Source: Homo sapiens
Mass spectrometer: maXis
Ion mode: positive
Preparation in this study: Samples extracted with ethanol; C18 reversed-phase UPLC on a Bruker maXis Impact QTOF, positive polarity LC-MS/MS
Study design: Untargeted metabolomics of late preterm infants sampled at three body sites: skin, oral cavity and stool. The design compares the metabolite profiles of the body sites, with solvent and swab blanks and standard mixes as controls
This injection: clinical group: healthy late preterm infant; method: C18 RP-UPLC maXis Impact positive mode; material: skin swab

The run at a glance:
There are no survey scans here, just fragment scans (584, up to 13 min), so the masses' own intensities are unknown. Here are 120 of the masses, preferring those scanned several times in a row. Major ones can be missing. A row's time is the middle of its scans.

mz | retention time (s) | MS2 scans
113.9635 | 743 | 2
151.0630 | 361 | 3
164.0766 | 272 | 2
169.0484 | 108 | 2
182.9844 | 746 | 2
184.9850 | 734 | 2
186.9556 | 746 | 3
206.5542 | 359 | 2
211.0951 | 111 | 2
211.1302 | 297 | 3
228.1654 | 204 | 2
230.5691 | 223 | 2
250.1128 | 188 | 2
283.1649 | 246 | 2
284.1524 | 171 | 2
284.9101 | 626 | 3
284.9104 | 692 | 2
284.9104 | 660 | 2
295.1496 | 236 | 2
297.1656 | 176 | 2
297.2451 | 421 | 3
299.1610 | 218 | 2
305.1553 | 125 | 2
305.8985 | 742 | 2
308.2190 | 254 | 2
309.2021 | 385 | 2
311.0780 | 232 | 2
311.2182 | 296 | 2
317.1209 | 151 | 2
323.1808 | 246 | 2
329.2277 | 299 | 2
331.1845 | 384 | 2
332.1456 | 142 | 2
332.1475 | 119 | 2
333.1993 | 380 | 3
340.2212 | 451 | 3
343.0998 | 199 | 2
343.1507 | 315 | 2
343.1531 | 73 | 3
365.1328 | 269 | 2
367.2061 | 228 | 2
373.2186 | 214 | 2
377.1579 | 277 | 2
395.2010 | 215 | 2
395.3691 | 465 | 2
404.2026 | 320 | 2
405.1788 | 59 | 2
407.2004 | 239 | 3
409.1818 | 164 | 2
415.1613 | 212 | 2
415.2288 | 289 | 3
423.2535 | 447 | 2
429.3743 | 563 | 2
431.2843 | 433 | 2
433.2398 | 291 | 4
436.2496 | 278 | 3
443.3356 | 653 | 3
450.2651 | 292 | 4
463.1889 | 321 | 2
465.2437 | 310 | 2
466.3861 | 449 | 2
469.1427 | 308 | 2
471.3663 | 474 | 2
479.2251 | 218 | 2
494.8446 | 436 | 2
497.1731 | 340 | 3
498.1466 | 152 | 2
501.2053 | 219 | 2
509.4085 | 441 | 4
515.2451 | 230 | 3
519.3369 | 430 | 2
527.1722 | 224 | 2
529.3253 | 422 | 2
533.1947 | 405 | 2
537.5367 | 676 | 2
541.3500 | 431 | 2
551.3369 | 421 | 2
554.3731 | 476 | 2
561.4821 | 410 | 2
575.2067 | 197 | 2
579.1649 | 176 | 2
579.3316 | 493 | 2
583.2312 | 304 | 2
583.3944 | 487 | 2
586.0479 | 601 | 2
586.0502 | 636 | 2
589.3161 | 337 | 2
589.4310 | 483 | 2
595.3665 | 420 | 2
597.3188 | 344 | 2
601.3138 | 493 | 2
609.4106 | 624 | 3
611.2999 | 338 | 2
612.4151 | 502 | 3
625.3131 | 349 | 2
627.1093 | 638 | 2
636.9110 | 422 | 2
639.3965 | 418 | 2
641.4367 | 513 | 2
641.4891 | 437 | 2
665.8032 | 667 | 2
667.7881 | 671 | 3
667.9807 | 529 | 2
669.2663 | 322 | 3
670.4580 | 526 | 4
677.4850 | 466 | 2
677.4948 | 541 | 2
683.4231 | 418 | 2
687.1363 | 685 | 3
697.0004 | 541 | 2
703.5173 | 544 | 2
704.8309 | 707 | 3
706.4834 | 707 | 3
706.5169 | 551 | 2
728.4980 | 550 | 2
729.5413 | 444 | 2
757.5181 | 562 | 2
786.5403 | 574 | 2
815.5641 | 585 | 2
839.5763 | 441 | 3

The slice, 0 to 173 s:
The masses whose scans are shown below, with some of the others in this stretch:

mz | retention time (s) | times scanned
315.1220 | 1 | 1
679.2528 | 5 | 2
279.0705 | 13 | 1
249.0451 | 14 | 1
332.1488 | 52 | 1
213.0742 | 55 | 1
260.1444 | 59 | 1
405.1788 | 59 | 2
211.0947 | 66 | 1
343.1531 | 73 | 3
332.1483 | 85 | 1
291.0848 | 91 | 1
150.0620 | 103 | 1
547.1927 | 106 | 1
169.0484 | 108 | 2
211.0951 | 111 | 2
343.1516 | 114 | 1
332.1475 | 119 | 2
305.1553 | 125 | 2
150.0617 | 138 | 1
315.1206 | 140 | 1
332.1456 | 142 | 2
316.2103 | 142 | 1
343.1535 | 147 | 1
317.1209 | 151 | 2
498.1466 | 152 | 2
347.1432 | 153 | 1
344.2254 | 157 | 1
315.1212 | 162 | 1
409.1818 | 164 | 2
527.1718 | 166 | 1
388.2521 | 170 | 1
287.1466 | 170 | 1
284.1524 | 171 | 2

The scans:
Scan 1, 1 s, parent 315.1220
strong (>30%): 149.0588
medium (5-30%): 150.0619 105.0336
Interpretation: [M+H]+ of C18H18O5, probably Diethylene glycol dibenzoate, O=C(OCCOCCOC(=O)c1ccccc1)c1ccccc1. A better scan would help confirm this. Estimated probability 0.83.
Possible structures for C18H18O5 [M+H]+ (probability): Diethylene glycol dibenzoate, O=C(OCCOCCOC(=O)c1ccccc1)c1ccccc1: 0.83; something else: 0.17
Peaks: 149.0588: C9H9O2+ (*CCOC(=O)c1ccccc1); 105.0336: C7H5O+ benzoyl

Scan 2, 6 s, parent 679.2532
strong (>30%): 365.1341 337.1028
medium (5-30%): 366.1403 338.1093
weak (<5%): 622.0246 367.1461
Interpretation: Tentative formulas, best first: C40H39O10+ 0.13.

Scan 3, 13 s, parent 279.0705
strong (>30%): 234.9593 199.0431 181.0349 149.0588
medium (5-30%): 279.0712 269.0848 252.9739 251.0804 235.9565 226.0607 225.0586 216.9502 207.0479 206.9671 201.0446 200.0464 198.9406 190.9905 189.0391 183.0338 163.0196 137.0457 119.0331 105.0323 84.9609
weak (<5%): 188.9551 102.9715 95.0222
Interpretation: Likely metal adduct ion. Estimated probability 0.55.

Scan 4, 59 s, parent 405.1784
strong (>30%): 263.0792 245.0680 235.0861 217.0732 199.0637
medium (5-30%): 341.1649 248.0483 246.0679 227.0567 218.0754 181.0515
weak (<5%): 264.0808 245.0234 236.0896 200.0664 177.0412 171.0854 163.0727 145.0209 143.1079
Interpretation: Tentative formulas, best first: C19H25N4O6+ 0.13.

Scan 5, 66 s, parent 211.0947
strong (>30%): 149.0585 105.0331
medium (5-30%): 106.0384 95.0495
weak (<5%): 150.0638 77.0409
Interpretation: [M+H]+ of C11H14O4, probably 2-(2-Hydroxyethoxy)ethyl benzoate, O=C(OCCOCCO)c1ccccc1. Estimated probability 0.75. Likely class: Benzene and substituted derivatives.
Possible structures for C11H14O4 [M+H]+ (probability): 2-(2-Hydroxyethoxy)ethyl benzoate, O=C(OCCOCCO)c1ccccc1: 0.75; something else: 0.25
Peaks: 149.0585: C9H9O2+ (*CCOC(=O)c1ccccc1); 105.0331: C7H5O+ benzoyl; 95.0495: C6H7O+ loss of C5H8O3

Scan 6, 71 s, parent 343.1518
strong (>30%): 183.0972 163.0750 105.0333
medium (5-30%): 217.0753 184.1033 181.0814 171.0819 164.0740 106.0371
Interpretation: [M+H]+ of C20H22O5; a weak lead is Di(propylene glycol) dibenzoate, CC(COCC(C)OC(=O)c1ccccc1)OC(=O)c1ccccc1 or something close to it. Estimated probability 0.62.
Possible structures for C20H22O5 [M+H]+ (probability): Di(propylene glycol) dibenzoate, CC(COCC(C)OC(=O)c1ccccc1)OC(=O)c1ccccc1: 0.31; 2-(2-benzoyloxypropoxy)propyl benzoate, CC(COC(=O)c1ccccc1)OCC(C)OC(=O)c1ccccc1: 0.20; 3-(3-benzoyloxypropoxy)propyl benzoate, O=C(OCCCOCCCOC(=O)c1ccccc1)c1ccccc1: 0.10; 3-(2-benzoyloxypropoxy)propyl benzoate, CC(COCCCOC(=O)c1ccccc1)OC(=O)c1ccccc1: 0.04; something else: 0.35
Peaks: 171.0819: C12H11O+ loss of C8H12O4; 163.0750: C10H11O2+ loss of C10H12O3; 105.0333: C7H5O+

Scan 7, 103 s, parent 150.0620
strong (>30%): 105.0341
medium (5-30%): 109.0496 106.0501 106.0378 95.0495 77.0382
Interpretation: Ion formula C9H9O2+; adduct and structure open. What was isolated is the M+1 isotope of that ion. Estimated probability 0.91.

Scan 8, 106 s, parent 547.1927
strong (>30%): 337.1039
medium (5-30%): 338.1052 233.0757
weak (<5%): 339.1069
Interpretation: Tentative formulas, best first: C26H31N2O11+ 0.10.

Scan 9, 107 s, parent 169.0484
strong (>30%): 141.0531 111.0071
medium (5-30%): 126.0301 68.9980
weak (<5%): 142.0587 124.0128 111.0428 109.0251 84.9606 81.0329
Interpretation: [M+H]+ of C8H8O4; best candidate, uncertain: 2,6-Dimethoxyquinone, COC1=CC(=O)C=C(OC)C1=O. Estimated probability 0.60. Likely class: Organooxygen compounds.
Possible structures for C8H8O4 [M+H]+ (probability): 2,6-Dimethoxyquinone, COC1=CC(=O)C=C(OC)C1=O: 0.60; 2,5-Dimethoxy-1,4-benzoquinone, COC1=CC(=O)C(OC)=CC1=O: 0.14; 4,5-dimethoxycyclohexa-3,5-diene-1,2-dione, COC1=CC(=O)C(=O)C=C1OC: 0.05; 3,5-dimethoxycyclohexa-3,5-diene-1,2-dione, COC1=CC(=O)C(=O)C(OC)=C1: 0.04; something else: 0.17
Peaks: 141.0531: C7H9O3+ loss of CO; 111.0071: C5H3O3+ loss of C3H6O; 68.9980: C3HO2+ loss of C5H8O2

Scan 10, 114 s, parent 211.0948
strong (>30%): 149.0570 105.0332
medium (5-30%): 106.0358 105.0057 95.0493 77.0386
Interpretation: [M+H]+ of C11H14O4, probably 2-(2-Hydroxyethoxy)ethyl benzoate, O=C(OCCOCCO)c1ccccc1. Estimated probability 0.74. Likely class: Benzene and substituted derivatives.
Possible structures for C11H14O4 [M+H]+ (probability): 2-(2-Hydroxyethoxy)ethyl benzoate, O=C(OCCOCCO)c1ccccc1: 0.74; something else: 0.26
Peaks: 105.0332: C7H5O+ benzoyl; 95.0493: C6H7O+ loss of C5H8O3; 77.0386: C6H5+ phenyl

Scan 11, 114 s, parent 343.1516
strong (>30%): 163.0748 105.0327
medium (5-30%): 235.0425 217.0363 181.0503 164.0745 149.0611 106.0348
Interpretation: [M+H]+ of C20H22O5; best candidate, uncertain: Di(propylene glycol) dibenzoate, CC(COCC(C)OC(=O)c1ccccc1)OC(=O)c1ccccc1. Estimated probability 0.60. Likely class: Benzene and substituted derivatives.
Possible structures for C20H22O5 [M+H]+ (probability): Di(propylene glycol) dibenzoate, CC(COCC(C)OC(=O)c1ccccc1)OC(=O)c1ccccc1: 0.60; 2-(2-benzoyloxypropoxy)propyl benzoate, CC(COC(=O)c1ccccc1)OCC(C)OC(=O)c1ccccc1: 0.11; 3-(3-benzoyloxypropoxy)propyl benzoate, O=C(OCCCOCCCOC(=O)c1ccccc1)c1ccccc1: 0.10; 2-(1-benzoyloxypropan-2-yloxy)propyl benzoate, CC(COC(=O)c1ccccc1)OC(C)COC(=O)c1ccccc1: 0.09; something else: 0.10
Peaks: 181.0503: C9H9O4+ loss of C11H14O; 163.0748: C10H11O2+ loss of C10H12O3; 149.0611: C9H9O2+ loss of C11H14O3; 105.0327: C7H5O+

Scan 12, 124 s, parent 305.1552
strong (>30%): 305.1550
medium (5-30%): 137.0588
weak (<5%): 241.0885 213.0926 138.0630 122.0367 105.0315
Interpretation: [M+Na]+ of C12H26O7, probably Hexaethylene glycol, OCCOCCOCCOCCOCCOCCO. Another ion of the same compound would help confirm this. Estimated probability 0.75.

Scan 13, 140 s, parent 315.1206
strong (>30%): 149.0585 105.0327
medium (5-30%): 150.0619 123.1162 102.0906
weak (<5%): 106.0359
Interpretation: [M+H]+ of C18H18O5, probably Diethylene glycol dibenzoate, O=C(OCCOCCOC(=O)c1ccccc1)c1ccccc1. A better scan would help confirm this. Estimated probability 0.72.
Possible structures for C18H18O5 [M+H]+ (probability): Diethylene glycol dibenzoate, O=C(OCCOCCOC(=O)c1ccccc1)c1ccccc1: 0.72; something else: 0.28
Peaks: 149.0585: C9H9O2+ (*CCOC(=O)c1ccccc1); 105.0327: C7H5O+ benzoyl

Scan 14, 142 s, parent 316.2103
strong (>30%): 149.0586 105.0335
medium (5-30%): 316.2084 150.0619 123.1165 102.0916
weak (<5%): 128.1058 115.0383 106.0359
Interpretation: Ion C16H30NO5+, likely [M+H]+ of C16H29NO5; structure open. A better scan would help confirm this. Estimated probability 0.81.
Possible structures for C16H29NO5 [M+H]+ (probability): COC(=O)CCC(=O)OCCN1C(C)(C)CC(O)CC1(C)C: 0.09; CC1(C)CC(OC(=O)CCCC(=O)O)CC(C)(C)N1CCO (in silico): 0.03; something else: 0.88
Peaks: 149.0586: C9H9O2+; 123.1165: C9H15+ loss of C7H15NO5; 105.0335: C7H5O+; 102.0916: C5H12NO+

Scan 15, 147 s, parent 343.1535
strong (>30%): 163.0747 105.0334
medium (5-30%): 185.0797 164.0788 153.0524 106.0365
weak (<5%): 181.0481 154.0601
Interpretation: [M+H]+ of C20H22O5; best candidate, uncertain: Di(propylene glycol) dibenzoate, CC(COCC(C)OC(=O)c1ccccc1)OC(=O)c1ccccc1. Estimated probability 0.60. Likely class: Benzene and substituted derivatives.
Possible structures for C20H22O5 [M+H]+ (probability): Di(propylene glycol) dibenzoate, CC(COCC(C)OC(=O)c1ccccc1)OC(=O)c1ccccc1: 0.60; 2-(2-benzoyloxypropoxy)propyl benzoate, CC(COC(=O)c1ccccc1)OCC(C)OC(=O)c1ccccc1: 0.11; 3-(3-benzoyloxypropoxy)propyl benzoate, O=C(OCCCOCCCOC(=O)c1ccccc1)c1ccccc1: 0.10; 2-(1-benzoyloxypropan-2-yloxy)propyl benzoate, CC(COC(=O)c1ccccc1)OC(C)COC(=O)c1ccccc1: 0.09; something else: 0.10
Peaks: 185.0797: C9H13O4+ loss of C11H10O; 181.0481: C9H9O4+ loss of C11H14O; 163.0747: C10H11O2+ loss of C10H12O3; 105.0334: C7H5O+

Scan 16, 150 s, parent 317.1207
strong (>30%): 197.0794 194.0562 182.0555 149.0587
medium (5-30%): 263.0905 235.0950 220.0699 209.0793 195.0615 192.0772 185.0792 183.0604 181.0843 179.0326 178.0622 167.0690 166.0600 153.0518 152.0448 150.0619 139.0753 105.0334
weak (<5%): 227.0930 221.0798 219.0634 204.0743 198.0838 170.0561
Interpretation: Tentative composition C14H21O8+. The call may need more than this one scan. Estimated probability 0.57.
Peaks: 263.0905: C14H15O5+ loss of 3 H2O; 235.0950: C13H15O4+; 227.0930: C11H15O5+ loss of C3H6O3; 221.0798: C12H13O4+; 219.0634: C12H11O4+; 209.0793: C11H13O4+ loss of C3H8O4; 197.0794: C10H13O4+ loss of C4H8O4; 185.0792: C9H13O4+ loss of C5H8O4; 181.0843: C10H13O3+ loss of C4H8O5; 167.0690: C9H11O3+ loss of C5H10O5; 149.0587: C9H9O2+ loss of C5H12O6; 139.0753: C8H11O2+ loss of C6H10O6; 105.0334: C7H5O+

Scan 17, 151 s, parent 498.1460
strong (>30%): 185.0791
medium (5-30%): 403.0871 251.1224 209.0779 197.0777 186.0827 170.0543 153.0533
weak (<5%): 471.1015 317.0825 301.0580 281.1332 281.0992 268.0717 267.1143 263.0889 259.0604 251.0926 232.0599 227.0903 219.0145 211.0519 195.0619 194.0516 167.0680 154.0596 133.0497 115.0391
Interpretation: Tentative composition C19H29N3NaO9S+. Another ion of the same compound would help confirm this. Estimated probability 0.65.
Peaks: 170.0543: C4H9N3NaO3+

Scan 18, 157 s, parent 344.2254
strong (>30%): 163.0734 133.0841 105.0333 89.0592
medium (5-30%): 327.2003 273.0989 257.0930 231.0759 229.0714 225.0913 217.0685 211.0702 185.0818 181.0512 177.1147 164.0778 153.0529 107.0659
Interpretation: Ion formula C14H34NO8+; adduct and structure open. A better scan would help confirm this. Much of the strong signal is not assigned to this ion.

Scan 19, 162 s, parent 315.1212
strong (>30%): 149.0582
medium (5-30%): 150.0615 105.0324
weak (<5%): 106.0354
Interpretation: [M+H]+ of C18H18O5, probably Diethylene glycol dibenzoate, O=C(OCCOCCOC(=O)c1ccccc1)c1ccccc1. A better scan would help confirm this. Estimated probability 0.76.
Possible structures for C18H18O5 [M+H]+ (probability): Diethylene glycol dibenzoate, O=C(OCCOCCOC(=O)c1ccccc1)c1ccccc1: 0.76; something else: 0.24
Peaks: 149.0582: C9H9O2+ (*CCOC(=O)c1ccccc1); 105.0324: C7H5O+ benzoyl

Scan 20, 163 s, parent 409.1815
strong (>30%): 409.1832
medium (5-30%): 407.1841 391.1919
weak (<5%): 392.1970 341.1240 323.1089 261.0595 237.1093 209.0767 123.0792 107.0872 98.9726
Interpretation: Tentative composition C19H30NaO8+. A better scan would help confirm this.

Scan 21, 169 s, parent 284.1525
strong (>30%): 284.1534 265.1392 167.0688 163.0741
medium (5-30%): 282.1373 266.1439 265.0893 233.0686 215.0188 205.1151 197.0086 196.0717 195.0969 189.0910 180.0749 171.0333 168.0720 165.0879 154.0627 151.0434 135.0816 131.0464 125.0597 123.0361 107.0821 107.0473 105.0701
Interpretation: Tentative composition C13H24NaO5+. What was isolated is the M+1 isotope of that ion. Estimated probability 0.54.

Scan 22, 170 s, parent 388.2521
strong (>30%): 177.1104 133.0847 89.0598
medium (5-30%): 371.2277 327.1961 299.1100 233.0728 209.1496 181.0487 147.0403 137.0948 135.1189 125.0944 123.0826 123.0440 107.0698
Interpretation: [M+NH4]+ of C16H34O9, probably Octaethylene glycol, OCCOCCOCCOCCOCCOCCOCCOCCO. Estimated probability 0.86. Likely class: Organooxygen compounds.
Possible structures for C16H34O9 [M+NH4]+ (probability): Octaethylene glycol, OCCOCCOCCOCCOCCOCCOCCOCCO: 0.86; something else: 0.14
Peaks: 371.2277: C16H35O9+ loss of NH3; 181.0487: C9H9O4+; 177.1104: C8H17O4+ (*CCOCCOCCOCCO); 137.0948: C9H13O+; 135.1189: C10H15+; 133.0847: C6H13O3+ (*CCOCCOCCO); 123.0826: C8H11O+; 123.0440: C7H7O2+; 107.0698: C4H11O3+ (*OCCOCCO); 89.0598: C4H9O2+ (*CCOCCO)

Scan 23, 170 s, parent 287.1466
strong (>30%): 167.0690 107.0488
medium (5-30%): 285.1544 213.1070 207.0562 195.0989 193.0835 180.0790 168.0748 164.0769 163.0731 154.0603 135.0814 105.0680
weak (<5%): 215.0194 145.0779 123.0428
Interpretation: Ion C14H23O6+, likely [M+H]+ of C14H22O6; structure open. A better scan would help confirm this. Estimated probability 0.84.
Possible structures for C14H22O6 [M+H]+ (probability): COc1cc(CCCO)cc(OC)c1OC(CO)CO: 0.30; something else: 0.70
Peaks: 167.0690: C9H11O3+ loss of C5H12O3; 135.0814: C9H11O+ loss of C5H12O5; 123.0428: C7H7O2+ loss of C7H16O4; 107.0488: C7H7O+ loss of C7H16O5

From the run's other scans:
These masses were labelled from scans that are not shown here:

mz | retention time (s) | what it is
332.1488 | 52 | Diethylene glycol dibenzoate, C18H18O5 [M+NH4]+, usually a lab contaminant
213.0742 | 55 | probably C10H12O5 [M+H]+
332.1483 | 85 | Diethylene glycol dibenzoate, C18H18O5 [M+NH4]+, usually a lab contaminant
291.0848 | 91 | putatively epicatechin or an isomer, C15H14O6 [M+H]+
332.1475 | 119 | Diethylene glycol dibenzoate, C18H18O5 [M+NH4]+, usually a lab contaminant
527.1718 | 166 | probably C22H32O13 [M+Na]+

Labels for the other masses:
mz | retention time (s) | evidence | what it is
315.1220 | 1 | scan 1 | likely Diethylene glycol dibenzoate, C18H18O5 [M+H]+, usually a lab contaminant
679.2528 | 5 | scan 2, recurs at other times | unlabelled (perhaps background, or a peak's tail)
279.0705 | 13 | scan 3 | probably a metal adduct ion
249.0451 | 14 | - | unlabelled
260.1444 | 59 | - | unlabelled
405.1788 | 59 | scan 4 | unlabelled
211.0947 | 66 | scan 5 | likely 2-(2-Hydroxyethoxy)ethyl benzoate, C11H14O4 [M+H]+, usually a lab contaminant
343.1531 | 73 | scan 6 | tentatively Di(propylene glycol) dibenzoate or an isomer, C20H22O5 [M+H]+, usually a lab contaminant
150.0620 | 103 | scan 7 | perhaps an isotope peak of C9H9O2+
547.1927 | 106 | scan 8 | unlabelled
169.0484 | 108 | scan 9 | tentatively 2,6-Dimethoxyquinone, C8H8O4 [M+H]+
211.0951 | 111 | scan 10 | likely 2-(2-Hydroxyethoxy)ethyl benzoate, C11H14O4 [M+H]+, usually a lab contaminant
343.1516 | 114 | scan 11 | tentatively Di(propylene glycol) dibenzoate, C20H22O5 [M+H]+, usually a lab contaminant
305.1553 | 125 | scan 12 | likely Hexaethylene glycol, C12H26O7 [M+Na]+, usually a lab contaminant
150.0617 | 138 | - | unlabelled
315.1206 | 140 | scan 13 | likely Diethylene glycol dibenzoate, C18H18O5 [M+H]+, usually a lab contaminant
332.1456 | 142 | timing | probably [M+NH4]+ of the molecule that gives 315.1206 (likely Diethylene glycol dibenzoate), usually a lab contaminant
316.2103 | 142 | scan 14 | probably C16H29NO5 [M+H]+
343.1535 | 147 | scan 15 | tentatively Di(propylene glycol) dibenzoate, C20H22O5 [M+H]+, usually a lab contaminant
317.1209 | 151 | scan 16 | tentatively C14H21O8+
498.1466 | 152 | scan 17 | tentatively C19H29N3NaO9S+
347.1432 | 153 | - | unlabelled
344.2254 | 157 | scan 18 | probably C14H34NO8+ (the spectrum may be mixed)
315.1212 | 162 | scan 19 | likely Diethylene glycol dibenzoate, C18H18O5 [M+H]+, usually a lab contaminant
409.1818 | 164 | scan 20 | tentatively C19H30NaO8+
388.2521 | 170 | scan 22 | likely Octaethylene glycol, C16H34O9 [M+NH4]+, usually a lab contaminant
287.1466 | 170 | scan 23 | probably C14H22O6 [M+H]+
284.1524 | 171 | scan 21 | perhaps an isotope peak of C13H24NaO5+

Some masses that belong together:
- At 140 s, 2 masses probably come from one molecule, likely Diethylene glycol dibenzoate (C18H18O5), usually a lab contaminant: 315.1206 [M+H]+ and 332.1456 [M+NH4]+.